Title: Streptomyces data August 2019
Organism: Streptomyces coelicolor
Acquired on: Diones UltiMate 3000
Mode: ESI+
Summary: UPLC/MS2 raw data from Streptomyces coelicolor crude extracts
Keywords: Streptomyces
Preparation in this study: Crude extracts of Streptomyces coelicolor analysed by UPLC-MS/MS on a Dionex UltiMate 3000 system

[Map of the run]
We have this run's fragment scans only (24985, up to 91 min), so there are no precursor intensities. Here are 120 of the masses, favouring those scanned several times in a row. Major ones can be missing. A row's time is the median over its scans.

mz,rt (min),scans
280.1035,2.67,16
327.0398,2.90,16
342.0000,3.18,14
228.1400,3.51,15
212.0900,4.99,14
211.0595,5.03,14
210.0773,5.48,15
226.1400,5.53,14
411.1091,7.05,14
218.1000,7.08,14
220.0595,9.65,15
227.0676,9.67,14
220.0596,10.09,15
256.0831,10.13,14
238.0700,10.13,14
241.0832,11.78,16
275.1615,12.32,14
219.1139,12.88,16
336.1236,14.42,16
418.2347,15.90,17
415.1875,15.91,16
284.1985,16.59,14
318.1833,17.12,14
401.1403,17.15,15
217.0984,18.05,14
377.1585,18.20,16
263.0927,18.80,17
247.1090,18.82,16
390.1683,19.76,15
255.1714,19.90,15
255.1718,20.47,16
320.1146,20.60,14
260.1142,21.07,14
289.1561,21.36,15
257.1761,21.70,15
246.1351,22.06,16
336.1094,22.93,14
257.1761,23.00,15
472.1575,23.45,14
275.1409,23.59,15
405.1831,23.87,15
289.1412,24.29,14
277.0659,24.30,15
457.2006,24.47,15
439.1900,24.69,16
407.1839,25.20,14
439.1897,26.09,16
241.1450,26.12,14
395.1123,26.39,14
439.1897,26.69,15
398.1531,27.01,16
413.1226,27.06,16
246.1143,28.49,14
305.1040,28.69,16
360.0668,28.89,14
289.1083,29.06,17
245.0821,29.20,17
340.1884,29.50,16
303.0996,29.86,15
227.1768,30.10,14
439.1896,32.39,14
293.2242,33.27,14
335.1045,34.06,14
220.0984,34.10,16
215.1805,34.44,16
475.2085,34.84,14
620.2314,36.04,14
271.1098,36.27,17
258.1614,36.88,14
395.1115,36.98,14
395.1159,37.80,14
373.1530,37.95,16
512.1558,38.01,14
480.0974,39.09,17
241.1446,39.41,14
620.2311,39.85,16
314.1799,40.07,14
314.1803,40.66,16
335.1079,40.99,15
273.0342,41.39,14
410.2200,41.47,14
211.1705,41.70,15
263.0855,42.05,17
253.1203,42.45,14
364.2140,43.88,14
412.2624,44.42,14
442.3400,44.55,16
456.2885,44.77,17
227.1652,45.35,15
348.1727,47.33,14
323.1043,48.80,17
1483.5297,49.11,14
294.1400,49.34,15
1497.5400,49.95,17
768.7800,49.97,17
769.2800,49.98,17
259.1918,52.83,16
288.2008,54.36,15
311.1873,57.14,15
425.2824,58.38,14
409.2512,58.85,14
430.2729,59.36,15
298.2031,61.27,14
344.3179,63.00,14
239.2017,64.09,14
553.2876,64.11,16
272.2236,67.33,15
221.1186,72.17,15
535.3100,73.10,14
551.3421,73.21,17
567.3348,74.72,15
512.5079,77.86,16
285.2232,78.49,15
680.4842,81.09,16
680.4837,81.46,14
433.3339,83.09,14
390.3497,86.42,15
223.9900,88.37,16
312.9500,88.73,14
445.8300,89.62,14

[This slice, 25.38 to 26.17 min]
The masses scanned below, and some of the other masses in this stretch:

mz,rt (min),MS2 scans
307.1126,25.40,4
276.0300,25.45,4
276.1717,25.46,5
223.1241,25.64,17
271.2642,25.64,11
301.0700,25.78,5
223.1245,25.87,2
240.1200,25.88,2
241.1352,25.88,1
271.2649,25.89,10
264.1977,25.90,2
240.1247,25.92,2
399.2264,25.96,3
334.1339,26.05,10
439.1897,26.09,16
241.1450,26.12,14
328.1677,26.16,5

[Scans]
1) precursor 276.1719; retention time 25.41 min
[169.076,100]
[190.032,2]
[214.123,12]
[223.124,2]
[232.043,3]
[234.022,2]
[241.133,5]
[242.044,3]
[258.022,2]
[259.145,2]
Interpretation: Tentative formulas, best first: C15H22N3O2+ 0.22. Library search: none.

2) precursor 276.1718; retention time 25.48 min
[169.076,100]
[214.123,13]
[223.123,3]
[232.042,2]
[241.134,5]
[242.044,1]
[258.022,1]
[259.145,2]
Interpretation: Tentative formulas, best first: C15H22N3O2+ 0.38. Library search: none.

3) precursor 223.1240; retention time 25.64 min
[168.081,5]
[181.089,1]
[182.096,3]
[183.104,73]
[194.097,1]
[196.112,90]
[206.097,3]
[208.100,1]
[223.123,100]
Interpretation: C15H15N2+; most likely C15H14N2 as [M+H]+. No structure assigned. Confidence 0.99.
Peak formulas, by exact mass: 223.123 C15H15N2+ (precursor) | 196.112 C14H14N+ loss of HCN | 183.104 C13H13N+• | 168.081 C12H10N+ loss of C3H5N

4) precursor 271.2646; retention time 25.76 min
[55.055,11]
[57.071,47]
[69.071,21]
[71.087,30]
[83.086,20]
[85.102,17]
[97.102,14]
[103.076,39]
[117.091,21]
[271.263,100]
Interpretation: C17H35O2+; most likely C17H34O2 as [M+H]+. No structure assigned. Confidence 0.99.
Peak formulas, by exact mass: 271.263 C17H35O2+ (precursor) | 117.091 C6H13O2+ | 103.076 C5H11O2+ | 97.102 C7H13+ | 85.102 C6H13+ | 83.086 C6H11+ | 71.087 C5H11+ | 69.071 C5H9+ | 57.071 C4H9+ | 55.055 C4H7+
Candidates for C17H34O2 [M+H]+, with the chance of each: Methyl hexadecanoate, CCCCCCCCCCCCCCCC(=O)OC: 0.38 | not listed: 0.62

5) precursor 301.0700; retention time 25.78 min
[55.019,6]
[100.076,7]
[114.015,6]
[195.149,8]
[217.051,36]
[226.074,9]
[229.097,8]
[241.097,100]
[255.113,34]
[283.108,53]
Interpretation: Fragments with one fitting formula: 100.076 C5H10NO+, 55.019 C3H3O+. No confident formula. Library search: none.

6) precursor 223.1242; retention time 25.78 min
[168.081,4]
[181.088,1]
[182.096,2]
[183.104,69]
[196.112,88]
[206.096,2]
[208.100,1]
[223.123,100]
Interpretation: C15H15N2+; most likely C15H14N2 as [M+H]+. No structure assigned. Confidence 0.99.
Peak formulas, by exact mass: 223.123 C15H15N2+ (precursor) | 196.112 C14H14N+ loss of HCN | 183.104 C13H13N+• | 168.081 C12H10N+ loss of C3H5N

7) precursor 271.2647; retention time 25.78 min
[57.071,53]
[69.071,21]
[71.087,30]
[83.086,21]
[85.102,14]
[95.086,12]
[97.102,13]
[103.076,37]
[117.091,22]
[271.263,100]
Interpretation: C17H35O2+; most likely C17H34O2 as [M+H]+. No structure assigned. Confidence 0.99. Likely class: Fatty Acyls.
Peak formulas, by exact mass: 271.263 C17H35O2+ (precursor) | 117.091 C6H13O2+ | 103.076 C5H11O2+ | 97.102 C7H13+ | 95.086 C7H11+ | 85.102 C6H13+ | 83.086 C6H11+ | 71.087 C5H11+ | 69.071 C5H9+ | 57.071 C4H9+
Candidates for C17H34O2 [M+H]+, with the chance of each: Methyl hexadecanoate, CCCCCCCCCCCCCCCC(=O)OC: 0.38 | not listed: 0.62

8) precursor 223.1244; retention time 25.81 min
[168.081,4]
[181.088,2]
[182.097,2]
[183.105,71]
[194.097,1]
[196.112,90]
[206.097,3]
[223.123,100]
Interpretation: C15H15N2+; most likely C15H14N2 as [M+H]+. No structure assigned. Confidence 0.99.
Peak formulas, by exact mass: 223.123 C15H15N2+ (precursor) | 196.112 C14H14N+ loss of HCN | 183.105 C13H13N+• | 168.081 C12H10N+ loss of C3H5N

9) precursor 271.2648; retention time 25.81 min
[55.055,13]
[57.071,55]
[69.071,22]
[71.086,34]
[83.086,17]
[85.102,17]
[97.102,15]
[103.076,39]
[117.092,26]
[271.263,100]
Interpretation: C17H35O2+; most likely C17H34O2 as [M+H]+. No structure assigned. Confidence 0.99.
Peak formulas, by exact mass: 271.263 C17H35O2+ (precursor) | 117.092 C6H13O2+ | 103.076 C5H11O2+ | 97.102 C7H13+ | 85.102 C6H13+ | 83.086 C6H11+ | 71.086 C5H11+ | 69.071 C5H9+ | 57.071 C4H9+ | 55.055 C4H7+
Candidates for C17H34O2 [M+H]+, with the chance of each: Methyl hexadecanoate, CCCCCCCCCCCCCCCC(=O)OC: 0.38 | not listed: 0.62

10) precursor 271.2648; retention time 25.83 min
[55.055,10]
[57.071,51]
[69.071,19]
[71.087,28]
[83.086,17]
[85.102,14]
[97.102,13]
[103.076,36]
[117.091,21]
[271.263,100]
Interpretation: C17H35O2+; most likely C17H34O2 as [M+H]+. No structure assigned. Confidence 0.99. Likely class: Fatty Acyls.
Peak formulas, by exact mass: 271.263 C17H35O2+ (precursor) | 117.091 C6H13O2+ | 103.076 C5H11O2+ | 97.102 C7H13+ | 85.102 C6H13+ | 83.086 C6H11+ | 71.087 C5H11+ | 69.071 C5H9+ | 57.071 C4H9+ | 55.055 C4H7+
Candidates for C17H34O2 [M+H]+, with the chance of each: Methyl hexadecanoate, CCCCCCCCCCCCCCCC(=O)OC: 0.38 | not listed: 0.62

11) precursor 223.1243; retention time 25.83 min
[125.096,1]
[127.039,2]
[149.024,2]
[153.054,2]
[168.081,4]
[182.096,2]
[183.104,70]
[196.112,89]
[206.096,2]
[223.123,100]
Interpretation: C15H15N2+; most likely C15H14N2 as [M+H]+. No structure assigned. Confidence 0.99.
Peak formulas, by exact mass: 223.123 C15H15N2+ (precursor) | 196.112 C14H14N+ loss of HCN | 183.104 C13H13N+• | 168.081 C12H10N+ loss of C3H5N

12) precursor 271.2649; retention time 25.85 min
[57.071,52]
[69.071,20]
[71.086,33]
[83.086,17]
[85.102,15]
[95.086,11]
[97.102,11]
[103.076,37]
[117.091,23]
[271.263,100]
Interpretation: C17H35O2+; most likely C17H34O2 as [M+H]+. No structure assigned. Confidence 0.99.
Peak formulas, by exact mass: 271.263 C17H35O2+ (precursor) | 117.091 C6H13O2+ | 103.076 C5H11O2+ | 97.102 C7H13+ | 95.086 C7H11+ | 85.102 C6H13+ | 83.086 C6H11+ | 71.086 C5H11+ | 69.071 C5H9+ | 57.071 C4H9+
Candidates for C17H34O2 [M+H]+, with the chance of each: Methyl hexadecanoate, CCCCCCCCCCCCCCCC(=O)OC: 0.38 | not listed: 0.62

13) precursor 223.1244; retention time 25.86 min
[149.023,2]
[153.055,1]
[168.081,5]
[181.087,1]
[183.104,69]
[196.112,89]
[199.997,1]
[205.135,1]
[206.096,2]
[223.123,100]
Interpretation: C15H15N2+; most likely C15H14N2 as [M+H]+. No structure assigned. Confidence 0.99.
Peak formulas, by exact mass: 223.123 C15H15N2+ (precursor) | 196.112 C14H14N+ loss of HCN | 183.104 C13H13N+• | 168.081 C12H10N+ loss of C3H5N

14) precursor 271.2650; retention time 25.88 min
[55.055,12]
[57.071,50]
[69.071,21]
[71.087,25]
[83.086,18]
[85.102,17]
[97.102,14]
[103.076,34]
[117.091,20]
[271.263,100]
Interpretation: C17H35O2+; most likely C17H34O2 as [M+H]+. No structure assigned. Confidence 0.99.
Peak formulas, by exact mass: 271.263 C17H35O2+ (precursor) | 117.091 C6H13O2+ | 103.076 C5H11O2+ | 97.102 C7H13+ | 85.102 C6H13+ | 83.086 C6H11+ | 71.087 C5H11+ | 69.071 C5H9+ | 57.071 C4H9+ | 55.055 C4H7+
Candidates for C17H34O2 [M+H]+, with the chance of each: Methyl hexadecanoate, CCCCCCCCCCCCCCCC(=O)OC: 0.38 | not listed: 0.62

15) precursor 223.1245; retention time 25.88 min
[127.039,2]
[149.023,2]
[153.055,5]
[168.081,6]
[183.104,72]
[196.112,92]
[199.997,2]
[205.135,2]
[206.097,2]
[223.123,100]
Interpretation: C15H15N2+; most likely C15H14N2 as [M+H]+. No structure assigned. Confidence 0.98.
Peak formulas, by exact mass: 223.123 C15H15N2+ (precursor) | 196.112 C14H14N+ loss of HCN | 183.104 C13H13N+• | 168.081 C12H10N+ loss of C3H5N

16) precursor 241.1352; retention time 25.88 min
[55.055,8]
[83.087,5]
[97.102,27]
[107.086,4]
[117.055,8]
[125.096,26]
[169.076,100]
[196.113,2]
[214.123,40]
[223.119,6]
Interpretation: Ion formula C15H17N2O+; adduct and structure open. Confidence 1.00.
Peak formulas, by exact mass: 214.123 C14H16NO+ loss of HCN | 169.076 C11H9N2+ loss of C4H8O | 125.096 C8H13O+ | 107.086 C8H11+ | 97.102 C7H13+ | 83.087 C6H11+ | 55.055 C4H7+

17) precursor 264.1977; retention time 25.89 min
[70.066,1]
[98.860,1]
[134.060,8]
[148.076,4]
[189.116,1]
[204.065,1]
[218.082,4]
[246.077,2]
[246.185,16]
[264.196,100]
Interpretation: C16H26NO2+; most likely C16H25NO2 as [M+H]+. No structure assigned. Confidence 0.93.
Peak formulas, by exact mass: 264.196 C16H26NO2+ (precursor) | 246.185 C16H24NO+ loss of H2O | 148.076 C9H10NO+ | 134.060 C8H8NO+ | 70.066 C4H8N+

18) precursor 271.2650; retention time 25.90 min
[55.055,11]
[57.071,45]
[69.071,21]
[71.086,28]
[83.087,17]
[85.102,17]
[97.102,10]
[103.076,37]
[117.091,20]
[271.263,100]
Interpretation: C17H35O2+; most likely C17H34O2 as [M+H]+. No structure assigned. Confidence 0.99.
Peak formulas, by exact mass: 271.263 C17H35O2+ (precursor) | 117.091 C6H13O2+ | 103.076 C5H11O2+ | 97.102 C7H13+ | 85.102 C6H13+ | 83.087 C6H11+ | 71.086 C5H11+ | 69.071 C5H9+ | 57.071 C4H9+ | 55.055 C4H7+
Candidates for C17H34O2 [M+H]+, with the chance of each: Methyl hexadecanoate, CCCCCCCCCCCCCCCC(=O)OC: 0.38 | not listed: 0.62

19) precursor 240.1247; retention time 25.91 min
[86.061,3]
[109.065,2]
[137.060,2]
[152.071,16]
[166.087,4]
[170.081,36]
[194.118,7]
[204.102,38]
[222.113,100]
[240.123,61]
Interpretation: C12H18NO4+; most likely C12H17NO4 as [M+H]+. No structure assigned. Confidence 0.95.
Peak formulas, by exact mass: 240.123 C12H18NO4+ (precursor) | 222.113 C12H16NO3+ loss of H2O | 204.102 C12H14NO2+ loss of 2 H2O | 194.118 C11H16NO2+ loss of CH2O2 | 170.081 C8H12NO3+ loss of C4H6O | 152.071 C8H10NO2+ loss of C4H8O2

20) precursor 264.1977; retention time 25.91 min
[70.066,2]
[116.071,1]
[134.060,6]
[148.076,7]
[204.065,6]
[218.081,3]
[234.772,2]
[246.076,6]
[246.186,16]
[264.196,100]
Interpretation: C16H26NO2+; most likely C16H25NO2 as [M+H]+. No structure assigned. Confidence 0.90.
Peak formulas, by exact mass: 264.196 C16H26NO2+ (precursor) | 246.186 C16H24NO+ loss of H2O | 148.076 C9H10NO+ | 134.060 C8H8NO+ | 116.071 C5H10NO2+ | 70.066 C4H8N+

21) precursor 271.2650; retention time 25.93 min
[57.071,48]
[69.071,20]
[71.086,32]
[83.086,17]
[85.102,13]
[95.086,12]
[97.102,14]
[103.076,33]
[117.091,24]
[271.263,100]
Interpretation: C17H35O2+; most likely C17H34O2 as [M+H]+. No structure assigned. Confidence 0.99.
Peak formulas, by exact mass: 271.263 C17H35O2+ (precursor) | 117.091 C6H13O2+ | 103.076 C5H11O2+ | 97.102 C7H13+ | 95.086 C7H11+ | 85.102 C6H13+ | 83.086 C6H11+ | 71.086 C5H11+ | 69.071 C5H9+ | 57.071 C4H9+
Candidates for C17H34O2 [M+H]+, with the chance of each: Methyl hexadecanoate, CCCCCCCCCCCCCCCC(=O)OC: 0.38 | not listed: 0.62

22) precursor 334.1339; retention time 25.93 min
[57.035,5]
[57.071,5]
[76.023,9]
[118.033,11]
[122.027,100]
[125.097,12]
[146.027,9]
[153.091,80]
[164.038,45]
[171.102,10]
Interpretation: C14H24NO6S+; most likely C14H23NO6S as [M+H]+. No structure assigned. Confidence 0.97.
Peak formulas, by exact mass: 171.102 C9H15O3+ | 164.038 C5H10NO3S+ | 153.091 C9H13O2+ | 146.027 C5H8NO2S+ | 125.097 C8H13O+ | 122.027 C3H8NO2S+ | 118.033 C4H8NOS+ | 76.023 C2H6NS+ | 57.071 C4H9+ | 57.035 C3H5O+

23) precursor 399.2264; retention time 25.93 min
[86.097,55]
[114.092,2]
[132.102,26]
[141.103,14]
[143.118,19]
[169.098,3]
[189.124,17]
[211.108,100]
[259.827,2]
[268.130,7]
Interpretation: Fragments with one fitting formula: 86.097 C5H12N+. Often a marker: 86.097 (leucine or isoleucine immonium); isomers are possible. Tentative formulas, best first: C18H31N4O6+ 0.20. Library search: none.

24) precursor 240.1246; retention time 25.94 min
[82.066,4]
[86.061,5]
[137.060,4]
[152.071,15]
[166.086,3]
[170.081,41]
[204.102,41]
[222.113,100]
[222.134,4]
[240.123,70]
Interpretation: C12H18NO4+; most likely C12H17NO4 as [M+H]+. No structure assigned. Confidence 0.95.
Peak formulas, by exact mass: 240.123 C12H18NO4+ (precursor) | 222.113 C12H16NO3+ loss of H2O | 204.102 C12H14NO2+ loss of 2 H2O | 170.081 C8H12NO3+ loss of C4H6O | 152.071 C8H10NO2+ loss of C4H8O2 | 137.060 C8H9O2+ | 86.061 C4H8NO+ | 82.066 C5H8N+
Candidates for C12H17NO4 [M+H]+, with the chance of each: 3-butanoyl-4-(2-hydroxyethylamino)-6-methylpyran-2-one, CCCC(=O)c1c(NCCO)cc(C)oc1=O: 0.22 | not listed: 0.78

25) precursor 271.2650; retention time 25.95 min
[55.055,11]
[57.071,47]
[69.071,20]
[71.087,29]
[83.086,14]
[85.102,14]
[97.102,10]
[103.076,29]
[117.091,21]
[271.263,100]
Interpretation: C17H35O2+; most likely C17H34O2 as [M+H]+. No structure assigned. Confidence 0.99. Likely class: Fatty Acyls.
Peak formulas, by exact mass: 271.263 C17H35O2+ (precursor) | 117.091 C6H13O2+ | 103.076 C5H11O2+ | 97.102 C7H13+ | 85.102 C6H13+ | 83.086 C6H11+ | 71.087 C5H11+ | 69.071 C5H9+ | 57.071 C4H9+ | 55.055 C4H7+
Candidates for C17H34O2 [M+H]+, with the chance of each: Methyl hexadecanoate, CCCCCCCCCCCCCCCC(=O)OC: 0.38 | not listed: 0.62

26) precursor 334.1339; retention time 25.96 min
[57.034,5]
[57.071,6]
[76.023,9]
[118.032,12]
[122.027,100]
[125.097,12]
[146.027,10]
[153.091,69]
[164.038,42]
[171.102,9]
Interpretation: C14H24NO6S+; most likely C14H23NO6S as [M+H]+. No structure assigned. Confidence 0.97.
Peak formulas, by exact mass: 171.102 C9H15O3+ | 164.038 C5H10NO3S+ | 153.091 C9H13O2+ | 146.027 C5H8NO2S+ | 125.097 C8H13O+ | 122.027 C3H8NO2S+ | 118.032 C4H8NOS+ | 76.023 C2H6NS+ | 57.071 C4H9+ | 57.034 C3H5O+

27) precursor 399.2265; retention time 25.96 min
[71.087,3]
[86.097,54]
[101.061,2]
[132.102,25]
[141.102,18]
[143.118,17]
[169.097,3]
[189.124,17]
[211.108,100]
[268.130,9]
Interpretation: Fragments with one fitting formula: 86.097 C5H12N+. Often a marker: 86.097 (leucine or isoleucine immonium); isomers are possible. Tentative formulas, best first: C18H31N4O6+ 0.12. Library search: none.

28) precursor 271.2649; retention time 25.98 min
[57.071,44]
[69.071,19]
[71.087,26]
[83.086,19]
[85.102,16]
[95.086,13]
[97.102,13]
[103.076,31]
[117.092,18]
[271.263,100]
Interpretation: C17H35O2+; most likely C17H34O2 as [M+H]+. No structure assigned. Confidence 0.98.
Peak formulas, by exact mass: 271.263 C17H35O2+ (precursor) | 117.092 C6H13O2+ | 103.076 C5H11O2+ | 97.102 C7H13+ | 95.086 C7H11+ | 85.102 C6H13+ | 83.086 C6H11+ | 71.087 C5H11+ | 69.071 C5H9+ | 57.071 C4H9+
Candidates for C17H34O2 [M+H]+, with the chance of each: Methyl hexadecanoate, CCCCCCCCCCCCCCCC(=O)OC: 0.38 | not listed: 0.62

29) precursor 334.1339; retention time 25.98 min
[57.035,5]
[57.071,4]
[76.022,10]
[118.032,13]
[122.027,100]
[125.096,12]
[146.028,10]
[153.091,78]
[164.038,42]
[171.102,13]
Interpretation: C14H24NO6S+; most likely C14H23NO6S as [M+H]+. No structure assigned. Confidence 0.97.
Peak formulas, by exact mass: 171.102 C9H15O3+ | 164.038 C5H10NO3S+ | 153.091 C9H13O2+ | 146.028 C5H8NO2S+ | 125.096 C8H13O+ | 122.027 C3H8NO2S+ | 118.032 C4H8NOS+ | 76.022 C2H6NS+ | 57.071 C4H9+ | 57.035 C3H5O+

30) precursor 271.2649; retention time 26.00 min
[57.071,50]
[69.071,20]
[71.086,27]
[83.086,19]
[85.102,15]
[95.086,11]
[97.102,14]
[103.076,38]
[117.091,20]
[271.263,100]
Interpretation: C17H35O2+; most likely C17H34O2 as [M+H]+. No structure assigned. Confidence 0.99.
Peak formulas, by exact mass: 271.263 C17H35O2+ (precursor) | 117.091 C6H13O2+ | 103.076 C5H11O2+ | 97.102 C7H13+ | 95.086 C7H11+ | 85.102 C6H13+ | 83.086 C6H11+ | 71.086 C5H11+ | 69.071 C5H9+ | 57.071 C4H9+
Candidates for C17H34O2 [M+H]+, with the chance of each: Methyl hexadecanoate, CCCCCCCCCCCCCCCC(=O)OC: 0.38 | not listed: 0.62

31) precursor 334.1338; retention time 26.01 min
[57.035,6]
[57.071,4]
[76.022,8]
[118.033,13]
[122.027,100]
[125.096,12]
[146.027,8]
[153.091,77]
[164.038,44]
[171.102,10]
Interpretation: C14H24NO6S+; most likely C14H23NO6S as [M+H]+. No structure assigned. Confidence 0.97.
Peak formulas, by exact mass: 171.102 C9H15O3+ | 164.038 C5H10NO3S+ | 153.091 C9H13O2+ | 146.027 C5H8NO2S+ | 125.096 C8H13O+ | 122.027 C3H8NO2S+ | 118.033 C4H8NOS+ | 76.022 C2H6NS+ | 57.071 C4H9+ | 57.035 C3H5O+

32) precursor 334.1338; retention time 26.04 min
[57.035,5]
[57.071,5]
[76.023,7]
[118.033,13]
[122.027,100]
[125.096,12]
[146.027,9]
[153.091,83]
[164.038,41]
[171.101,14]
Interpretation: C14H24NO6S+; most likely C14H23NO6S as [M+H]+. No structure assigned. Confidence 0.97.
Peak formulas, by exact mass: 171.101 C9H15O3+ | 164.038 C5H10NO3S+ | 153.091 C9H13O2+ | 146.027 C5H8NO2S+ | 125.096 C8H13O+ | 122.027 C3H8NO2S+ | 118.033 C4H8NOS+ | 76.023 C2H6NS+ | 57.071 C4H9+ | 57.035 C3H5O+

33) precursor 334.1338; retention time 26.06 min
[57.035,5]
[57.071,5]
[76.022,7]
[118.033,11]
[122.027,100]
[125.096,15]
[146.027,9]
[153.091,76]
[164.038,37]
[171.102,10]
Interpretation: C14H24NO6S+; most likely C14H23NO6S as [M+H]+. No structure assigned. Confidence 0.97.
Peak formulas, by exact mass: 171.102 C9H15O3+ | 164.038 C5H10NO3S+ | 153.091 C9H13O2+ | 146.027 C5H8NO2S+ | 125.096 C8H13O+ | 122.027 C3H8NO2S+ | 118.033 C4H8NOS+ | 76.022 C2H6NS+ | 57.071 C4H9+ | 57.035 C3H5O+

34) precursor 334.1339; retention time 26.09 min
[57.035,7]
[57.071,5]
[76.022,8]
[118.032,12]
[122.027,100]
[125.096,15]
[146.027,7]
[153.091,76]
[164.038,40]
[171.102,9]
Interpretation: C14H24NO6S+; most likely C14H23NO6S as [M+H]+. No structure assigned. Confidence 0.97.
Peak formulas, by exact mass: 171.102 C9H15O3+ | 164.038 C5H10NO3S+ | 153.091 C9H13O2+ | 146.027 C5H8NO2S+ | 125.096 C8H13O+ | 122.027 C3H8NO2S+ | 118.032 C4H8NOS+ | 76.022 C2H6NS+ | 57.071 C4H9+ | 57.035 C3H5O+

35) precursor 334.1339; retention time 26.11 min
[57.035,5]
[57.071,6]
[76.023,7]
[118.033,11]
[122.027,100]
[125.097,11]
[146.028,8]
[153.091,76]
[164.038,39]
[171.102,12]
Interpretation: C14H24NO6S+; most likely C14H23NO6S as [M+H]+. No structure assigned. Confidence 0.97.
Peak formulas, by exact mass: 171.102 C9H15O3+ | 164.038 C5H10NO3S+ | 153.091 C9H13O2+ | 146.028 C5H8NO2S+ | 125.097 C8H13O+ | 122.027 C3H8NO2S+ | 118.033 C4H8NOS+ | 76.023 C2H6NS+

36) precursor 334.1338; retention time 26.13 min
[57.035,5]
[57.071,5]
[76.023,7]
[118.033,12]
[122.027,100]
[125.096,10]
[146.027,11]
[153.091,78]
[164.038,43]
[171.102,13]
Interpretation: C14H24NO6S+; most likely C14H23NO6S as [M+H]+. No structure assigned. Confidence 0.97.
Peak formulas, by exact mass: 171.102 C9H15O3+ | 164.038 C5H10NO3S+ | 153.091 C9H13O2+ | 146.027 C5H8NO2S+ | 125.096 C8H13O+ | 122.027 C3H8NO2S+ | 118.033 C4H8NOS+

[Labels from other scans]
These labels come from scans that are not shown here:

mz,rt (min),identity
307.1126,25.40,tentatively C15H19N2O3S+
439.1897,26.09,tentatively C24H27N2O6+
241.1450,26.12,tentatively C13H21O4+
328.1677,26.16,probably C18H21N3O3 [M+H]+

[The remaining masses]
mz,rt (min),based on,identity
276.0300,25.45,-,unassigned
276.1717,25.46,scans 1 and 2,unassigned
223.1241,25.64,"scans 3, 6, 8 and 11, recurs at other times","probably C15H14N2 [M+H]+ (perhaps background, or a peak's tail)"
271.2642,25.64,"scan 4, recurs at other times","probably C17H34O2 [M+H]+ (perhaps background, or a peak's tail)"
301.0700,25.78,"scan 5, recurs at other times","unassigned (perhaps background, or a peak's tail)"
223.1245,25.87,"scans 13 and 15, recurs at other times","probably C15H14N2 [M+H]+ (perhaps background, or a peak's tail)"
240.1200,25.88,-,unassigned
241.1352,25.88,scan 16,C15H17N2O+
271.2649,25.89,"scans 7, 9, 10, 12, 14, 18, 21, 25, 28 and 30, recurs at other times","probably C17H34O2 [M+H]+ (perhaps background, or a peak's tail)"
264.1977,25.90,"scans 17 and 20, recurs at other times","probably C16H25NO2 [M+H]+ (perhaps background, or a peak's tail)"
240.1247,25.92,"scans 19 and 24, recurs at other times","probably C12H17NO4 [M+H]+ (perhaps background, or a peak's tail)"
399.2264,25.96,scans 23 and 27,unassigned
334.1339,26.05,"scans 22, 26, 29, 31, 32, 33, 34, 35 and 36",probably C14H23NO6S [M+H]+